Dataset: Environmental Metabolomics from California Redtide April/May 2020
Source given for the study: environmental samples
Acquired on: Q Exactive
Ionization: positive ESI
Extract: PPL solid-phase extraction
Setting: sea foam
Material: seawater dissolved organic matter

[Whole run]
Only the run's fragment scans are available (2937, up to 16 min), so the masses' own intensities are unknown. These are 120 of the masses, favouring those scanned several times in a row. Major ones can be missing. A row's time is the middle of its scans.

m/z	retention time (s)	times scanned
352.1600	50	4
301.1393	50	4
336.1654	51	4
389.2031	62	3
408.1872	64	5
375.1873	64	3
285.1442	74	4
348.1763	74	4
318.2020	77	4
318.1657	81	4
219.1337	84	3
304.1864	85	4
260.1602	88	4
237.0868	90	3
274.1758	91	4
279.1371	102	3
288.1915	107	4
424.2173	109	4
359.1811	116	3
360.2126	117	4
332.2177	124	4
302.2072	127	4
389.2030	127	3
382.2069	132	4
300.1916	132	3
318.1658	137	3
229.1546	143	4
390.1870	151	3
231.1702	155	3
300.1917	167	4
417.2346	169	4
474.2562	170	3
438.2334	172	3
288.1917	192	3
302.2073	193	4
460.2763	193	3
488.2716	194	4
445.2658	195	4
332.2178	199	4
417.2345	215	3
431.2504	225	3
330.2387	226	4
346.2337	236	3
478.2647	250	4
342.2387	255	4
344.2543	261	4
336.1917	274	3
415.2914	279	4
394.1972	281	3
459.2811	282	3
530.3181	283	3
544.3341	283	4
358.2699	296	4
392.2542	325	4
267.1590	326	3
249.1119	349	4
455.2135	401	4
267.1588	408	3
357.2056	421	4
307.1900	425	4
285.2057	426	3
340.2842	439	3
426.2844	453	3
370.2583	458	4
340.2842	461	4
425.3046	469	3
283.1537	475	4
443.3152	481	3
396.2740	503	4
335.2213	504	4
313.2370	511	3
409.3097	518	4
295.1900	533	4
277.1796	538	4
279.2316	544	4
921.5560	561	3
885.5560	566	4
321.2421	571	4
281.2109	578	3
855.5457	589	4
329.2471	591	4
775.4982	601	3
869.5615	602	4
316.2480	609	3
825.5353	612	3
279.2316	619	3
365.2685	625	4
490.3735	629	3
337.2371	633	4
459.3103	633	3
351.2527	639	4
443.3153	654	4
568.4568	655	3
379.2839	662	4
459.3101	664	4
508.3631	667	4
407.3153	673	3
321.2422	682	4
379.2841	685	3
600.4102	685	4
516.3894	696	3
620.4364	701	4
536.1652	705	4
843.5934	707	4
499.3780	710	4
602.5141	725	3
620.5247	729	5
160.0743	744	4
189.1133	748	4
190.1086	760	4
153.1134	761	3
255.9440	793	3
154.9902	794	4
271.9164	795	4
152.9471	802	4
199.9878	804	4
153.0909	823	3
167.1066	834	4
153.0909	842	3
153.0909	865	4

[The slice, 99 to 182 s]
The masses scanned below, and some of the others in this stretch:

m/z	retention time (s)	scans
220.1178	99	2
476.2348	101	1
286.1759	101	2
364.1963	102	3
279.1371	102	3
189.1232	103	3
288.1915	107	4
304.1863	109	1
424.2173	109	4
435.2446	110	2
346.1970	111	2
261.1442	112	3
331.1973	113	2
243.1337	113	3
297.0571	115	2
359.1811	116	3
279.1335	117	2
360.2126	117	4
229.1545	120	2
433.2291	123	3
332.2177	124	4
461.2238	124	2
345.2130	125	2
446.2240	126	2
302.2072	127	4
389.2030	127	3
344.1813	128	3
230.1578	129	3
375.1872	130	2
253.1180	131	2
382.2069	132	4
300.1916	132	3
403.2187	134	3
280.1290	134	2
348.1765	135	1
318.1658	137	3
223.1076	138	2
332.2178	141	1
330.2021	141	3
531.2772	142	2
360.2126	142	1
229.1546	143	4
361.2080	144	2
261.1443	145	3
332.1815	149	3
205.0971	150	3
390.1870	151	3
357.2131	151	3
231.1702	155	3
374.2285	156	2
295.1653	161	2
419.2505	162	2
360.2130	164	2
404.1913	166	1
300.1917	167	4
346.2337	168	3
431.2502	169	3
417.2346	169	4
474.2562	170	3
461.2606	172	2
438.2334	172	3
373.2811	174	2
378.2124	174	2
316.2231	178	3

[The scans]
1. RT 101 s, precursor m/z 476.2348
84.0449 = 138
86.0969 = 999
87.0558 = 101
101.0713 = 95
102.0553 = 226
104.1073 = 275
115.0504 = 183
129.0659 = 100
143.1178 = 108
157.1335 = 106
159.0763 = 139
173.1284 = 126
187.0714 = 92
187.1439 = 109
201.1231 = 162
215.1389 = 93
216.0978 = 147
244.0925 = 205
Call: Ion formula probably C19H34N5O9+. The call may need more than this one scan.
Peak assignments: m/z 84.0449 C4H6NO+ | m/z 86.0969 C5H12N+ | m/z 87.0558 C3H7N2O+ | m/z 101.0713 C4H9N2O+ | m/z 102.0553 C4H8NO2+ | m/z 104.1073 C5H14NO+ | m/z 115.0504 C4H7N2O2+ | m/z 129.0659 C5H9N2O2+ | m/z 143.1178 C7H15N2O+ | m/z 157.1335 C8H17N2O+ | m/z 159.0763 C6H11N2O3+ | m/z 173.1284 C8H17N2O2+ | m/z 187.0714 C7H11N2O4+ | m/z 187.1439 C9H19N2O2+ | m/z 201.1231 C9H17N2O3+ | m/z 215.1389 C10H19N2O3+ | m/z 216.0978 C8H14N3O4+ | m/z 244.0925 C9H14N3O5+

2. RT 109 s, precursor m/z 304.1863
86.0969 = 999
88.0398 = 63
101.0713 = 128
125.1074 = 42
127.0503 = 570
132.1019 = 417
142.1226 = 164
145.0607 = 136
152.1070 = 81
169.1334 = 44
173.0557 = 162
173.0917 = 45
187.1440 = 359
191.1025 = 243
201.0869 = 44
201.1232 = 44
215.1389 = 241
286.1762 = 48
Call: C13H26N3O5+; most likely C13H25N3O5 as [M+H]+. No structure assigned. Class: Polypeptides.
Peak assignments: m/z 86.0969 C5H12N+ | m/z 88.0398 C3H6NO2+ | m/z 101.0713 C4H9N2O+ | m/z 125.1074 C7H13N2+ loss of C6H13NO5 | m/z 127.0503 C5H7N2O2+ loss of C8H19NO3 | m/z 132.1019 C6H14NO2+ loss of C7H12N2O3 | m/z 142.1226 C8H16NO+ loss of C5H10N2O4 | m/z 145.0607 C5H9N2O3+ loss of C8H17NO2 | m/z 152.1070 C9H14NO+ loss of C4H12N2O4 | m/z 169.1334 C9H17N2O+ loss of C4H9NO4 | m/z 173.0557 C6H9N2O4+ loss of C7H17NO | m/z 173.0917 C7H13N2O3+ loss of C6H13NO2 | m/z 187.1440 C9H19N2O2+ loss of C4H7NO3 | m/z 191.1025 C7H15N2O4+ loss of C6H11NO | m/z 201.0869 C8H13N2O4+ loss of C5H13NO | m/z 201.1232 C9H17N2O3+ loss of C4H9NO2 | m/z 215.1389 C10H19N2O3+ loss of C3H7NO2 | m/z 286.1762 C13H24N3O4+ loss of H2O
Chance of each structure for C13H25N3O5 [M+H]+: Ile-Ala-Thr, CCC(C)C(N)C(=O)NC(C)C(=O)NC(C(=O)O)C(C)O (23%) | Ile-Thr-Ala, CCC(C)C(N)C(=O)NC(C(=O)NC(C)C(=O)O)C(C)O (4%) | other (73%)

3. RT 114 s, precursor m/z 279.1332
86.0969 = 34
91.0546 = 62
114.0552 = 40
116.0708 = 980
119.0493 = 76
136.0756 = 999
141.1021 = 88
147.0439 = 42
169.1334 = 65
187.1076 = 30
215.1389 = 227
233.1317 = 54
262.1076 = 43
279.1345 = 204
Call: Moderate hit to tyrosyl-proline, NC(Cc1ccc(O)cc1)C(=O)N1CCCC1C(=O)O; C14H18N2O4 as [M+H]+. The formula is firmer than the structure. Class: Carboxylic acids and derivatives.
Peak assignments: m/z 91.0546 C7H7+ loss of C7H12N2O4 | m/z 114.0552 C5H8NO2+ loss of C9H11NO2 | m/z 116.0708 C5H10NO2+ loss of C9H9NO2 | m/z 119.0493 C8H7O+ loss of C6H12N2O3 | m/z 136.0756 C8H10NO+ loss of C6H9NO3 | m/z 147.0439 C9H7O2+ loss of C5H12N2O2 | m/z 262.1076 C14H16NO4+ loss of NH3 | m/z 279.1345 C14H19N2O4+ (precursor)

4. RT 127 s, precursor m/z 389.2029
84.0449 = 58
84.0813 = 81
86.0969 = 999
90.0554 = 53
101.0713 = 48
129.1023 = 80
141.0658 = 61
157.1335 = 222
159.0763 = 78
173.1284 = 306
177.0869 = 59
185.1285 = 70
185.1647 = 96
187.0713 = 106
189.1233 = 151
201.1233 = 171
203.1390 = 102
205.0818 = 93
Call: C16H29N4O7+; most likely C16H28N4O7 as [M+H]+. No structure assigned.
Peak assignments: m/z 84.0449 C4H6NO+ | m/z 84.0813 C5H10N+ | m/z 86.0969 C5H12N+ | m/z 90.0554 C3H8NO2+ | m/z 101.0713 C4H9N2O+ | m/z 129.1023 C6H13N2O+ | m/z 141.0658 C6H9N2O2+ | m/z 157.1335 C8H17N2O+ | m/z 159.0763 C6H11N2O3+ | m/z 173.1284 C8H17N2O2+ | m/z 177.0869 C6H13N2O4+ | m/z 185.1285 C9H17N2O2+ | m/z 185.1647 C10H21N2O+ | m/z 187.0713 C7H11N2O4+ | m/z 189.1233 C8H17N2O3+ | m/z 201.1233 C9H17N2O3+ loss of C7H12N2O4 | m/z 203.1390 C9H19N2O3+ loss of C7H10N2O4 | m/z 205.0818 C7H13N2O5+ loss of C9H16N2O2

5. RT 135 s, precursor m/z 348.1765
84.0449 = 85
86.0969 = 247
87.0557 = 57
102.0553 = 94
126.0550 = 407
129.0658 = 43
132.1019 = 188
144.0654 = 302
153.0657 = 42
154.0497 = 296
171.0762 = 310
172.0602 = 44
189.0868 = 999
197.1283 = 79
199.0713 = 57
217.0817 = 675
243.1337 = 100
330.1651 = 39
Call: C14H26N3O7+; most likely C14H25N3O7 as [M+H]+. No structure assigned. Class: Carboxylic acids and derivatives.
Peak assignments: m/z 84.0449 C4H6NO+ | m/z 86.0969 C5H12N+ | m/z 87.0557 C3H7N2O+ | m/z 102.0553 C4H8NO2+ | m/z 126.0550 C6H8NO2+ | m/z 129.0658 C5H9N2O2+ | m/z 132.1019 C6H14NO2+ | m/z 144.0654 C6H10NO3+ | m/z 153.0657 C7H9N2O2+ loss of C7H17NO5 | m/z 154.0497 C7H8NO3+ loss of C7H18N2O4 | m/z 171.0762 C7H11N2O3+ loss of C7H15NO4 | m/z 172.0602 C7H10NO4+ loss of C7H16N2O3 | m/z 189.0868 C7H13N2O4+ loss of C7H13NO3 | m/z 197.1283 C10H17N2O2+ loss of C4H9NO5 | m/z 199.0713 C8H11N2O4+ loss of C6H15NO3 | m/z 217.0817 C8H13N2O5+ loss of C6H13NO2 | m/z 243.1337 C11H19N2O4+ loss of C3H7NO3
Chance of each structure for C14H25N3O7 [M+H]+: Ser-Glu-Leu, CC(C)CC(NC(=O)C(CCC(=O)O)NC(=O)C(N)CO)C(=O)O (24%) | Ser-Glu-Ile, CCC(C)C(NC(=O)C(CCC(=O)O)NC(=O)C(N)CO)C(=O)O (7%) | other (69%)

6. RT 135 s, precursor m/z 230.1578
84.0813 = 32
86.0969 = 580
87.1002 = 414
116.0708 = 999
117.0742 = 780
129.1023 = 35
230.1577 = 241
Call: C11H21N2O3+; most likely C11H20N2O3 as [M+H]+. No structure assigned. The selected precursor is its M+1 isotope peak.

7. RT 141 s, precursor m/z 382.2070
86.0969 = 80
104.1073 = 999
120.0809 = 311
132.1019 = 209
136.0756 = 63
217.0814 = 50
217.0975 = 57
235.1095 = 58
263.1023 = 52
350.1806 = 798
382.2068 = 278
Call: Losses from the precursor: CH4O to 350.1806. Low-mass fragments fit 136.0756 C8H10NO+, 132.1019 C6H14NO2+, 120.0809 C8H10N+, 104.1073 C5H14NO+, 86.0969 C5H12N+. Commonly read as 120.0809 (phenylalanine immonium), 104.1073 (choline), though other structures fit. Candidate ion formulas, none certain: C16H32NO9+, score 0.80.

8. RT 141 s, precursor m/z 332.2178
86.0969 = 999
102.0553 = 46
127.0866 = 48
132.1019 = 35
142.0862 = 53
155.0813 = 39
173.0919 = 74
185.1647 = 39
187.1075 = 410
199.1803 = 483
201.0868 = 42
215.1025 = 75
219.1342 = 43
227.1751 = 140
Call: C15H30N3O5+; most likely C15H29N3O5 as [M+H]+. No structure assigned. Class: Polypeptides.
Peak assignments: m/z 86.0969 C5H12N+ | m/z 102.0553 C4H8NO2+ | m/z 127.0866 C6H11N2O+ | m/z 142.0862 C7H12NO2+ loss of C8H18N2O3 | m/z 173.0919 C7H13N2O3+ loss of C8H17NO2 | m/z 187.1075 C8H15N2O3+ loss of C7H15NO2 | m/z 199.1803 C11H23N2O+ loss of C4H7NO4 | m/z 201.0868 C8H13N2O4+ loss of C7H17NO | m/z 215.1025 C9H15N2O4+ loss of C6H15NO | m/z 219.1342 C9H19N2O4+ loss of C6H11NO | m/z 227.1751 C12H23N2O2+ loss of C3H7NO3
Chance of each structure for C15H29N3O5 [M+H]+: Ile-Ile-Ser, CCC(C)C(N)C(=O)NC(C(=O)NC(CO)C(=O)O)C(C)CC (9%) | Ile-Leu-Ser, CCC(C)C(N)C(=O)NC(CC(C)C)C(=O)NC(CO)C(=O)O (8%) | Leu-Ile-Ser, CCC(C)C(NC(=O)C(N)CC(C)C)C(=O)NC(CO)C(=O)O (7%) | Leu-Leu-Ser, CC(C)CC(N)C(=O)NC(CC(C)C)C(=O)NC(CO)C(=O)O (5%) | other (71%)

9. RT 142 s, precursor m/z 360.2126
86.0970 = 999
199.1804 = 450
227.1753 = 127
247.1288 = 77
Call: C16H30N3O6+; most likely C16H29N3O6 as [M+H]+. No structure assigned.
Peak assignments: m/z 86.0970 C5H12N+ | m/z 199.1804 C11H23N2O+ loss of C5H7NO5 | m/z 227.1753 C12H23N2O2+ loss of C4H7NO4 | m/z 247.1288 C10H19N2O5+ loss of C6H11NO
Chance of each structure for C16H29N3O6 [M+H]+: Ile-Ile-Asp, CCC(C)C(N)C(=O)NC(C(=O)NC(CC(=O)O)C(=O)O)C(C)CC (11%) | Ile-Leu-Asp, CCC(C)C(N)C(=O)NC(CC(C)C)C(=O)NC(CC(=O)O)C(=O)O (9%) | Leu-Ile-Asp, CCC(C)C(NC(=O)C(N)CC(C)C)C(=O)NC(CC(=O)O)C(=O)O (8%) | Leu-Leu-Asp, CC(C)CC(N)C(=O)NC(CC(C)C)C(=O)NC(CC(=O)O)C(=O)O (6%) | other (66%)

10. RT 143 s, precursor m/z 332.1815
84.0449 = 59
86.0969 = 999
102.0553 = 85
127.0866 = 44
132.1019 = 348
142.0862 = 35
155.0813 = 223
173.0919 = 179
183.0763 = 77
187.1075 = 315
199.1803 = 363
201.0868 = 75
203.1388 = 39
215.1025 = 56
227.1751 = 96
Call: C14H26N3O6+; most likely C14H25N3O6 as [M+H]+. No structure assigned. A better scan would help confirm this.
Peak assignments: m/z 84.0449 C4H6NO+ | m/z 86.0969 C5H12N+ | m/z 102.0553 C4H8NO2+ | m/z 127.0866 C6H11N2O+ | m/z 132.1019 C6H14NO2+ | m/z 155.0813 C7H11N2O2+ loss of C7H15NO4 | m/z 173.0919 C7H13N2O3+ loss of C7H13NO3 | m/z 183.0763 C8H11N2O3+ loss of C6H15NO3 | m/z 187.1075 C8H15N2O3+ loss of C6H11NO3 | m/z 199.1803 C11H23N2O+ loss of C3H3NO5 | m/z 201.0868 C8H13N2O4+ loss of C6H13NO2 | m/z 215.1025 C9H15N2O4+ loss of C5H11NO2 | m/z 227.1751 C12H23N2O2+ loss of C2H3NO4
Chance of each structure for C14H25N3O6 [M+H]+: Asp-Val-Val, CC(C)C(NC(=O)C(NC(=O)C(N)CC(=O)O)C(C)C)C(=O)O (13%) | other (87%)

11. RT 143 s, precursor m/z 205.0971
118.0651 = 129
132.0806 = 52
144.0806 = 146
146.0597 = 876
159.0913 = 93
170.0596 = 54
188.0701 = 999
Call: [M+H]+ of C11H12N2O2, probably Tryptophan, NC(Cc1c[nH]c2ccccc12)C(=O)O. Class: Indoles and derivatives.
Peak assignments: m/z 118.0651 C8H8N+ loss of C3H5NO2 | m/z 132.0806 C9H10N+ loss of C2H3NO2 | m/z 144.0806 C10H10N+ loss of CH3NO2 | m/z 146.0597 C9H8NO+ loss of C2H5NO | m/z 159.0913 C10H11N2+ tryptophan immonium | m/z 170.0596 C11H8NO+ loss of H2O + NH3 | m/z 188.0701 C11H10NO2+ loss of NH3
Chance of each structure for C11H12N2O2 [M+H]+: Tryptophan, NC(Cc1c[nH]c2ccccc12)C(=O)O (84%) | other (16%)

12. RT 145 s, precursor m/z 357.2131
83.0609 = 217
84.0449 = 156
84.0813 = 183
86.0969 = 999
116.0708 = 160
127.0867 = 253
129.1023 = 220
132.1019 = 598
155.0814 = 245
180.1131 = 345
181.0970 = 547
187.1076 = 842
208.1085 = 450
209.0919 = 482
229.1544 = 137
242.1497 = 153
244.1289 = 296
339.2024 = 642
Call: C16H29N4O5+; most likely C16H28N4O5 as [M+H]+. No structure assigned. A better scan would help confirm this.
Peak assignments: m/z 83.0609 C4H7N2+ | m/z 84.0449 C4H6NO+ | m/z 84.0813 C5H10N+ | m/z 86.0969 C5H12N+ | m/z 116.0708 C5H10NO2+ | m/z 127.0867 C6H11N2O+ | m/z 129.1023 C6H13N2O+ | m/z 132.1019 C6H14NO2+ | m/z 155.0814 C7H11N2O2+ | m/z 180.1131 C9H14N3O+ loss of C7H15NO4 | m/z 181.0970 C9H13N2O2+ loss of C7H16N2O3 | m/z 187.1076 C8H15N2O3+ loss of C8H14N2O2 | m/z 208.1085 C10H14N3O2+ loss of C6H15NO3 | m/z 209.0919 C10H13N2O3+ loss of C6H16N2O2 | m/z 229.1544 C11H21N2O3+ loss of C5H8N2O2 | m/z 242.1497 C11H20N3O3+ loss of C5H9NO2 | m/z 244.1289 C10H18N3O4+ loss of C6H11NO | m/z 339.2024 C16H27N4O4+ loss of H2O
Chance of each structure for C16H28N4O5 [M+H]+: Gln-Pro-Leu, CC(C)CC(NC(=O)C1CCCN1C(=O)C(N)CCC(N)=O)C(=O)O (24%) | Gln-Pro-Ile, CCC(C)C(NC(=O)C1CCCN1C(=O)C(N)CCC(N)=O)C(=O)O (14%) | other (62%)

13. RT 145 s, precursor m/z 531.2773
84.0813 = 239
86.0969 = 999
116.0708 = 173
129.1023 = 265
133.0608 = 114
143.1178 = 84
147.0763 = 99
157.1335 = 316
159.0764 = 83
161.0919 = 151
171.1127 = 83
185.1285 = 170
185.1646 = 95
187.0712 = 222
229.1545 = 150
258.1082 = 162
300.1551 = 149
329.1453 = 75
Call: Ion formula probably C22H39N6O9+. The call may need more than this one scan.
Peak assignments: m/z 84.0813 C5H10N+ | m/z 86.0969 C5H12N+ | m/z 116.0708 C5H10NO2+ | m/z 129.1023 C6H13N2O+ | m/z 133.0608 C4H9N2O3+ | m/z 143.1178 C7H15N2O+ | m/z 147.0763 C5H11N2O3+ | m/z 157.1335 C8H17N2O+ | m/z 159.0764 C6H11N2O3+ | m/z 161.0919 C6H13N2O3+ | m/z 171.1127 C8H15N2O2+ | m/z 185.1285 C9H17N2O2+ | m/z 185.1646 C10H21N2O+ | m/z 187.0712 C7H11N2O4+ | m/z 229.1545 C11H21N2O3+ | m/z 258.1082 C10H16N3O5+ | m/z 300.1551 C13H22N3O5+ | m/z 329.1453 C13H21N4O6+

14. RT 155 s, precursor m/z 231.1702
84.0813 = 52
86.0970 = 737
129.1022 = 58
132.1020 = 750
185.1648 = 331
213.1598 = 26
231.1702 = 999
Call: C11H23N2O3+; most likely C11H22N2O3 as [M+H]+. No structure assigned. Class: Carboxylic acids and derivatives.
Peak assignments: m/z 84.0813 C5H10N+ loss of C6H13NO3 | m/z 86.0970 C5H12N+ loss of C6H11NO3 | m/z 129.1022 C6H13N2O+ loss of C5H10O2 | m/z 132.1020 C6H14NO2+ loss of C5H9NO | m/z 185.1648 C10H21N2O+ loss of CH2O2 | m/z 231.1702 C11H23N2O3+ (precursor)
Chance of each structure for C11H22N2O3 [M+H]+: Valylleucine, CC(C)CC(NC(=O)C(N)C(C)C)C(=O)O (25%) | ValylIsoleucine, CCC(C)C(NC(=O)C(N)C(C)C)C(=O)O (11%) | Leucylvaline, CC(C)CC(N)C(=O)NC(C(=O)O)C(C)C (4%) | other (60%)

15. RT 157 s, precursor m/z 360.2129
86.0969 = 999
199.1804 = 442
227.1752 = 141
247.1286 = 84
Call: C16H30N3O6+; most likely C16H29N3O6 as [M+H]+. No structure assigned.
Peak assignments: m/z 86.0969 C5H12N+ | m/z 199.1804 C11H23N2O+ loss of C5H7NO5 | m/z 227.1752 C12H23N2O2+ loss of C4H7NO4 | m/z 247.1286 C10H19N2O5+ loss of C6H11NO
Chance of each structure for C16H29N3O6 [M+H]+: Ile-Ile-Asp, CCC(C)C(N)C(=O)NC(C(=O)NC(CC(=O)O)C(=O)O)C(C)CC (11%) | Ile-Leu-Asp, CCC(C)C(N)C(=O)NC(CC(C)C)C(=O)NC(CC(=O)O)C(=O)O (9%) | Leu-Ile-Asp, CCC(C)C(NC(=O)C(N)CC(C)C)C(=O)NC(CC(=O)O)C(=O)O (8%) | Leu-Leu-Asp, CC(C)CC(N)C(=O)NC(CC(C)C)C(=O)NC(CC(=O)O)C(=O)O (6%) | other (66%)

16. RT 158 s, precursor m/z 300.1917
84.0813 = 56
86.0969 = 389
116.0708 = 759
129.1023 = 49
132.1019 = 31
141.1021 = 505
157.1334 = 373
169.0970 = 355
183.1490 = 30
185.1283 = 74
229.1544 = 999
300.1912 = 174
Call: [M+H]+ of C14H25N3O4; a weak lead is Ala-Pro-Ile, CCC(C)C(NC(=O)C1CCCN1C(=O)C(C)N)C(=O)O or something close to it.
Peak assignments: m/z 84.0813 C5H10N+ | m/z 86.0969 C5H12N+ | m/z 116.0708 C5H10NO2+ loss of C9H16N2O2 | m/z 129.1023 C6H13N2O+ loss of C8H13NO3 | m/z 141.1021 C7H13N2O+ loss of C7H13NO3 | m/z 157.1334 C8H17N2O+ loss of C6H9NO3 | m/z 169.0970 C8H13N2O2+ loss of C6H13NO2 | m/z 185.1283 C9H17N2O2+ loss of C5H9NO2 | m/z 229.1544 C11H21N2O3+ loss of C3H5NO | m/z 300.1912 C14H26N3O4+ (precursor)
Chance of each structure for C14H25N3O4 [M+H]+: Ala-Pro-Ile, CCC(C)C(NC(=O)C1CCCN1C(=O)C(C)N)C(=O)O (29%) | Ala-Ile-Pro, CCC(C)C(NC(=O)C(C)N)C(=O)N1CCCC1C(=O)O (9%) | Ala-Pro-Leu, CC(C)CC(NC(=O)C1CCCN1C(=O)C(C)N)C(=O)O (6%) | Ala-Leu-Pro, CC(C)CC(NC(=O)C(C)N)C(=O)N1CCCC1C(=O)O (4%) | other (52%)

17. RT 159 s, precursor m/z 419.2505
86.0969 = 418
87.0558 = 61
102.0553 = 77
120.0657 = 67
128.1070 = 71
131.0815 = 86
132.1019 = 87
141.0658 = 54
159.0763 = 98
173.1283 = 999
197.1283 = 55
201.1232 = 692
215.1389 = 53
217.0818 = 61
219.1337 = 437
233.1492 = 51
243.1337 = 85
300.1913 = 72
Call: C18H35N4O7+; most likely C18H34N4O7 as [M+H]+. No structure assigned.
Peak assignments: m/z 86.0969 C5H12N+ | m/z 87.0558 C3H7N2O+ | m/z 102.0553 C4H8NO2+ | m/z 120.0657 C4H10NO3+ | m/z 128.1070 C7H14NO+ | m/z 132.1019 C6H14NO2+ | m/z 141.0658 C6H9N2O2+ | m/z 159.0763 C6H11N2O3+ | m/z 173.1283 C8H17N2O2+ | m/z 197.1283 C10H17N2O2+ | m/z 201.1232 C9H17N2O3+ | m/z 215.1389 C10H19N2O3+ | m/z 217.0818 C8H13N2O5+ | m/z 219.1337 C9H19N2O4+ | m/z 233.1492 C10H21N2O4+ loss of C8H14N2O3 | m/z 243.1337 C11H19N2O4+ loss of C7H16N2O3 | m/z 300.1913 C14H26N3O4+ loss of C4H9NO3

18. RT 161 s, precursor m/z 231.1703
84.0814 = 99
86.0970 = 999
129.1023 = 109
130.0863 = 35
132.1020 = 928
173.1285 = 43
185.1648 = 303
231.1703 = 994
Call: C11H23N2O3+; most likely C11H22N2O3 as [M+H]+. No structure assigned. Class: Carboxylic acids and derivatives.
Peak assignments: m/z 84.0814 C5H10N+ loss of C6H13NO3 | m/z 86.0970 C5H12N+ loss of C6H11NO3 | m/z 129.1023 C6H13N2O+ loss of C5H10O2 | m/z 132.1020 C6H14NO2+ loss of C5H9NO | m/z 173.1285 C8H17N2O2+ loss of C3H6O | m/z 185.1648 C10H21N2O+ loss of CH2O2 | m/z 231.1703 C11H23N2O3+ (precursor)
Chance of each structure for C11H22N2O3 [M+H]+: Valylleucine, CC(C)CC(NC(=O)C(N)C(C)C)C(=O)O (25%) | ValylIsoleucine, CCC(C)C(NC(=O)C(N)C(C)C)C(=O)O (11%) | Leucylvaline, CC(C)CC(N)C(=O)NC(C(=O)O)C(C)C (4%) | other (60%)

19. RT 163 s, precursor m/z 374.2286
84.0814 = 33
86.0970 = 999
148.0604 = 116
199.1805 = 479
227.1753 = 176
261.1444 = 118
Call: [M+H]+ of C17H31N3O6; a weak lead is Ile-Ile-Glu, CCC(C)C(N)C(=O)NC(C(=O)NC(CCC(=O)O)C(=O)O)C(C)CC or something close to it.
Peak assignments: m/z 86.0970 C5H12N+ | m/z 148.0604 C5H10NO4+ | m/z 199.1805 C11H23N2O+ loss of C6H9NO5 | m/z 227.1753 C12H23N2O2+ loss of C5H9NO4 | m/z 261.1444 C11H21N2O5+ loss of C6H11NO
Chance of each structure for C17H31N3O6 [M+H]+: Ile-Ile-Glu, CCC(C)C(N)C(=O)NC(C(=O)NC(CCC(=O)O)C(=O)O)C(C)CC (17%) | Leu-Leu-Glu, CC(C)CC(N)C(=O)NC(CC(C)C)C(=O)NC(CCC(=O)O)C(=O)O (10%) | Ile-Leu-Glu, CCC(C)C(N)C(=O)NC(CC(C)C)C(=O)NC(CCC(=O)O)C(=O)O (7%) | Leu-Ile-Glu, CCC(C)C(NC(=O)C(N)CC(C)C)C(=O)NC(CCC(=O)O)C(=O)O (5%) | other (61%)

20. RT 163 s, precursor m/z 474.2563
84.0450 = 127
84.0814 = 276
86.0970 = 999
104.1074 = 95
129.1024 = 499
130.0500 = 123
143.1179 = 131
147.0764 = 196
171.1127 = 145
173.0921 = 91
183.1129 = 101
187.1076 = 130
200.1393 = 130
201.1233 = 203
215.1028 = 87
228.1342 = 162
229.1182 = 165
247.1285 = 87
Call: Ion formula probably C20H36N5O8+.
Peak assignments: m/z 84.0450 C4H6NO+ | m/z 84.0814 C5H10N+ | m/z 86.0970 C5H12N+ | m/z 104.1074 C5H14NO+ | m/z 129.1024 C6H13N2O+ | m/z 130.0500 C5H8NO3+ | m/z 143.1179 C7H15N2O+ | m/z 147.0764 C5H11N2O3+ | m/z 171.1127 C8H15N2O2+ | m/z 173.0921 C7H13N2O3+ | m/z 183.1129 C9H15N2O2+ | m/z 187.1076 C8H15N2O3+ | m/z 200.1393 C9H18N3O2+ | m/z 201.1233 C9H17N2O3+ | m/z 215.1028 C9H15N2O4+ | m/z 228.1342 C10H18N3O3+ | m/z 229.1182 C10H17N2O4+ | m/z 247.1285 C10H19N2O5+

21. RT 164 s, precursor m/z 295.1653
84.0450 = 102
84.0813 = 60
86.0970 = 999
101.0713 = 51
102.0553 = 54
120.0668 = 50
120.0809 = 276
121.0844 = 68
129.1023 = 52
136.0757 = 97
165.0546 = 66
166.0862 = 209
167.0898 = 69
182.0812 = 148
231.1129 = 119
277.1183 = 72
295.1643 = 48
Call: [M+H]+ of C15H22N2O4; a weak lead is H-Leu-Tyr-OH, CC(C)CC(N)C(=O)NC(Cc1ccc(O)cc1)C(=O)O or something close to it. Class: Carboxylic acids and derivatives.
Peak assignments: m/z 84.0450 C4H6NO+ | m/z 84.0813 C5H10N+ | m/z 86.0970 C5H12N+ | m/z 101.0713 C4H9N2O+ loss of C11H14O3 | m/z 102.0553 C4H8NO2+ loss of C11H15NO2 | m/z 120.0809 C8H10N+ loss of C7H13NO4 | m/z 129.1023 C6H13N2O+ loss of C9H10O3 | m/z 136.0757 C8H10NO+ loss of C7H13NO3 | m/z 165.0546 C9H9O3+ loss of C6H14N2O | m/z 166.0862 C9H12NO2+ loss of C6H11NO2 | m/z 182.0812 C9H12NO3+ loss of C6H11NO | m/z 231.1129 C13H15N2O2+ | m/z 295.1643 C15H23N2O4+ (precursor)

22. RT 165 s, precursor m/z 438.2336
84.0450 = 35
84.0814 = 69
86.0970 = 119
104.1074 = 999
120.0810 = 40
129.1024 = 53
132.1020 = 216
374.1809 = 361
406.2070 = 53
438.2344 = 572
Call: Ion formula probably C18H33N5NaO6+. This ion alone may not settle the call.
Peak assignments: m/z 84.0814 C5H10N+ | m/z 86.0970 C5H12N+ | m/z 104.1074 C5H14NO+ | m/z 120.0810 C8H10N+ | m/z 129.1024 C6H13N2O+ | m/z 132.1020 C6H14NO2+ | m/z 406.2070 C17H29N5NaO5+ loss of CH4O | m/z 438.2344 C18H33N5NaO6+ (precursor)

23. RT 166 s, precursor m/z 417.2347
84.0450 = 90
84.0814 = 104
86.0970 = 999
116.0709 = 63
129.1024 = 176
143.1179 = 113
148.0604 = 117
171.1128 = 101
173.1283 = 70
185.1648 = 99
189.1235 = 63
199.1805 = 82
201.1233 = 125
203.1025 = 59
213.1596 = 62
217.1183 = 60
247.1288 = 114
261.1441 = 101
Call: C18H33N4O7+; most likely C18H32N4O7 as [M+H]+. No structure assigned. Class: Polypeptides.
Peak assignments: m/z 84.0450 C4H6NO+ | m/z 84.0814 C5H10N+ | m/z 86.0970 C5H12N+ | m/z 116.0709 C5H10NO2+ | m/z 129.1024 C6H13N2O+ | m/z 143.1179 C7H15N2O+ | m/z 148.0604 C5H10NO4+ | m/z 171.1128 C8H15N2O2+ | m/z 173.1283 C8H17N2O2+ | m/z 185.1648 C10H21N2O+ | m/z 189.1235 C8H17N2O3+ | m/z 199.1805 C11H23N2O+ | m/z 201.1233 C9H17N2O3+ | m/z 203.1025 C8H15N2O4+ | m/z 213.1596 C11H21N2O2+ | m/z 217.1183 C9H17N2O4+ | m/z 247.1288 C10H19N2O5+ loss of C8H14N2O2 | m/z 261.1441 C11H21N2O5+ loss of C7H12N2O2

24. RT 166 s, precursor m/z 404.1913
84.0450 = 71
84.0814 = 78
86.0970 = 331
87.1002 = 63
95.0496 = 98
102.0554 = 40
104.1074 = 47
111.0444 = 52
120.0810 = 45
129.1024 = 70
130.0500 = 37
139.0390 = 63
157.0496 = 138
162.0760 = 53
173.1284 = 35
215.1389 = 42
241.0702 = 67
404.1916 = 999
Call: Low-mass fragments fit 173.1284 C8H17N2O2+, 162.0760 C6H12NO4+, 157.0496 C7H9O4+, 139.0390 C7H7O3+, 130.0500 C5H8NO3+, 129.1024 C6H13N2O+, 120.0810 C8H10N+, 111.0444 C6H7O2+, 104.1074 C5H14NO+, 102.0554 C4H8NO2+, 95.0496 C6H7O+, 86.0970 C5H12N+. Commonly read as 86.0970 (leucine or isoleucine immonium), though other structures fit.

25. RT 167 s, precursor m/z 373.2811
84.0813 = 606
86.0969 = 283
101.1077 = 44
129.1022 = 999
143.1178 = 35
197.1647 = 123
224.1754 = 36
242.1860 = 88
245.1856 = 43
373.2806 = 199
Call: [M+H]+ of C18H36N4O4; a weak lead is Leu-Lys-Leu, CC(C)CC(N)C(=O)NC(CCCCN)C(=O)NC(CC(C)C)C(=O)O or something close to it. Class: Polypeptides.
Peak assignments: m/z 84.0813 C5H10N+ | m/z 86.0969 C5H12N+ | m/z 101.1077 C5H13N2+ | m/z 129.1022 C6H13N2O+ | m/z 197.1647 C11H21N2O+ loss of C7H16N2O3 | m/z 242.1860 C12H24N3O2+ loss of C6H13NO2 | m/z 245.1856 C12H25N2O3+ loss of C6H12N2O | m/z 373.2806 C18H37N4O4+ (precursor)

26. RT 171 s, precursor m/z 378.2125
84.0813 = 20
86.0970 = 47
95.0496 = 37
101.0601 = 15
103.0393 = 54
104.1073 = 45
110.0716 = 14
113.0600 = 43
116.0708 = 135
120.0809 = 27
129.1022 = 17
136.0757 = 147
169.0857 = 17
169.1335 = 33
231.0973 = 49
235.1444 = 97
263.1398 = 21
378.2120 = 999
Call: Low-mass fragments fit 169.1335 C9H17N2O+, 136.0757 C8H10NO+, 129.1022 C6H13N2O+, 120.0809 C8H10N+, 116.0708 C5H10NO2+, 113.0600 C6H9O2+, 110.0716 C5H8N3+, 104.1073 C5H14NO+, 103.0393 C4H7O3+, 101.0601 C5H9O2+, 95.0496 C6H7O+, 86.0970 C5H12N+, 84.0813 C5H10N+. Commonly read as 136.0757 (tyrosine immonium), 120.0809 (phenylalanine immonium), 104.1073 (choline), though other structures fit.

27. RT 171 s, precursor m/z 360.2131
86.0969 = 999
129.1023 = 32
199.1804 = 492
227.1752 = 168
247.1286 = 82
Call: C16H30N3O6+; most likely C16H29N3O6 as [M+H]+. No structure assigned.
Peak assignments: m/z 86.0969 C5H12N+ | m/z 199.1804 C11H23N2O+ loss of C5H7NO5 | m/z 227.1752 C12H23N2O2+ loss of C4H7NO4 | m/z 247.1286 C10H19N2O5+ loss of C6H11NO
Chance of each structure for C16H29N3O6 [M+H]+: Ile-Ile-Asp, CCC(C)C(N)C(=O)NC(C(=O)NC(CC(=O)O)C(=O)O)C(C)CC (11%) | Ile-Leu-Asp, CCC(C)C(N)C(=O)NC(CC(C)C)C(=O)NC(CC(=O)O)C(=O)O (9%) | Leu-Ile-Asp, CCC(C)C(NC(=O)C(N)CC(C)C)C(=O)NC(CC(=O)O)C(=O)O (8%) | Leu-Leu-Asp, CC(C)CC(N)C(=O)NC(CC(C)C)C(=O)NC(CC(=O)O)C(=O)O (6%) | other (66%)

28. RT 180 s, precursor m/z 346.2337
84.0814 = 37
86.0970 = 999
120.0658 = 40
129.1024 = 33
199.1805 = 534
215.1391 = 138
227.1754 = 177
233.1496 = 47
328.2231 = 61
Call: [M+H]+ of C16H31N3O5; a weak lead is Leu-Leu-Thr, CC(C)CC(N)C(=O)NC(CC(C)C)C(=O)NC(C(=O)O)C(C)O or something close to it. Class: Polypeptides.
Peak assignments: m/z 86.0970 C5H12N+ | m/z 199.1805 C11H23N2O+ loss of C5H9NO4 | m/z 215.1391 C10H19N2O3+ loss of C6H13NO2 | m/z 227.1754 C12H23N2O2+ loss of C4H9NO3 | m/z 233.1496 C10H21N2O4+ loss of C6H11NO | m/z 328.2231 C16H30N3O4+ loss of H2O

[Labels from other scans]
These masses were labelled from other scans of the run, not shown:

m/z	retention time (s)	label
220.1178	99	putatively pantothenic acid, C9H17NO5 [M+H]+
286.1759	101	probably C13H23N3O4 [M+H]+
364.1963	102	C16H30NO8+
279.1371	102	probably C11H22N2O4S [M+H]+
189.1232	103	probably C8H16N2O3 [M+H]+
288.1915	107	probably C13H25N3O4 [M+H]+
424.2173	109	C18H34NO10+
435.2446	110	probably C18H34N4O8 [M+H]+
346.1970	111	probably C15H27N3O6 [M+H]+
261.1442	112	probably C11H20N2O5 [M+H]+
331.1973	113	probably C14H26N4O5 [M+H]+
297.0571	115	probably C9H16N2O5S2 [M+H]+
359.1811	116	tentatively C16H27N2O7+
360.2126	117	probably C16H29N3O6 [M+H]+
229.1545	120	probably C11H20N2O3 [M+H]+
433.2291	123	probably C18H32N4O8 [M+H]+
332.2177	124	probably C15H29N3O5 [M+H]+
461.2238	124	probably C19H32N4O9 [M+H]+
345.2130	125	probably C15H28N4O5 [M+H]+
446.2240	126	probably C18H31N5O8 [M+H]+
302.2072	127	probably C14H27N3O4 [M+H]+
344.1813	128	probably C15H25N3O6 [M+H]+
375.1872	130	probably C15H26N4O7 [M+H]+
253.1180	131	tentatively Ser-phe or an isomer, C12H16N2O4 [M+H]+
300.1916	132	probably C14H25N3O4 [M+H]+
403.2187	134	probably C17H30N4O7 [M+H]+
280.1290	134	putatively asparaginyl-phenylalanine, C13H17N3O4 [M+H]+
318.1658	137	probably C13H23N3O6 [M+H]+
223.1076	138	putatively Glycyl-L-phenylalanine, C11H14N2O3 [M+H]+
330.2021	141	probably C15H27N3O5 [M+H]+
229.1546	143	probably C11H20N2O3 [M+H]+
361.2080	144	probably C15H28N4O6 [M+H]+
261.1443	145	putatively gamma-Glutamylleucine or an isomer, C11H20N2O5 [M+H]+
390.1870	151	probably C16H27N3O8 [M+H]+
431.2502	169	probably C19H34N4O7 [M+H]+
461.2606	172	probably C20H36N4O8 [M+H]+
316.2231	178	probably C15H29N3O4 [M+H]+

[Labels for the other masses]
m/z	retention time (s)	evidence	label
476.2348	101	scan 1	tentatively C19H34N5O9+
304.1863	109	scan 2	probably C13H25N3O5 [M+H]+
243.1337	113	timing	probably [M+H-H2O]+ of the molecule that gives 261.1442 (C11H20N2O5)
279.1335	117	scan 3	tentatively tyrosyl-proline or an isomer, C14H18N2O4 [M+H]+
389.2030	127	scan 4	probably C16H28N4O7 [M+H]+
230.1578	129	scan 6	perhaps an isotope peak of C11H21N2O3+
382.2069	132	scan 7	unknown
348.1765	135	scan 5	probably C14H25N3O7 [M+H]+
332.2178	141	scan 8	probably C15H29N3O5 [M+H]+
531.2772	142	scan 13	tentatively C22H39N6O9+
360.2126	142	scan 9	probably C16H29N3O6 [M+H]+
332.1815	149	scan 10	probably C14H25N3O6 [M+H]+
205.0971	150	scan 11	likely Tryptophan, C11H12N2O2 [M+H]+
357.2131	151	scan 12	probably C16H28N4O5 [M+H]+
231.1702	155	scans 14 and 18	probably C11H22N2O3 [M+H]+
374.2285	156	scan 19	tentatively Ile-Ile-Glu or an isomer, C17H31N3O6 [M+H]+
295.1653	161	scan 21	tentatively H-Leu-Tyr-OH or an isomer, C15H22N2O4 [M+H]+
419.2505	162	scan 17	probably C18H34N4O7 [M+H]+
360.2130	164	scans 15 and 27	probably C16H29N3O6 [M+H]+
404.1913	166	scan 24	unknown
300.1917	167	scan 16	tentatively Ala-Pro-Ile or an isomer, C14H25N3O4 [M+H]+
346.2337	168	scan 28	tentatively Leu-Leu-Thr or an isomer, C16H31N3O5 [M+H]+
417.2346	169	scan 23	probably C18H32N4O7 [M+H]+
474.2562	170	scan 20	tentatively C20H36N5O8+
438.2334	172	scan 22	tentatively C18H33N5NaO6+
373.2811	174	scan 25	tentatively Leu-Lys-Leu or an isomer, C18H36N4O4 [M+H]+
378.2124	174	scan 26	unknown

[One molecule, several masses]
- At 112 s, 2 masses probably come from one molecule, C11H20N2O5: 261.1442 [M+H]+ and 243.1337 [M+H-H2O]+.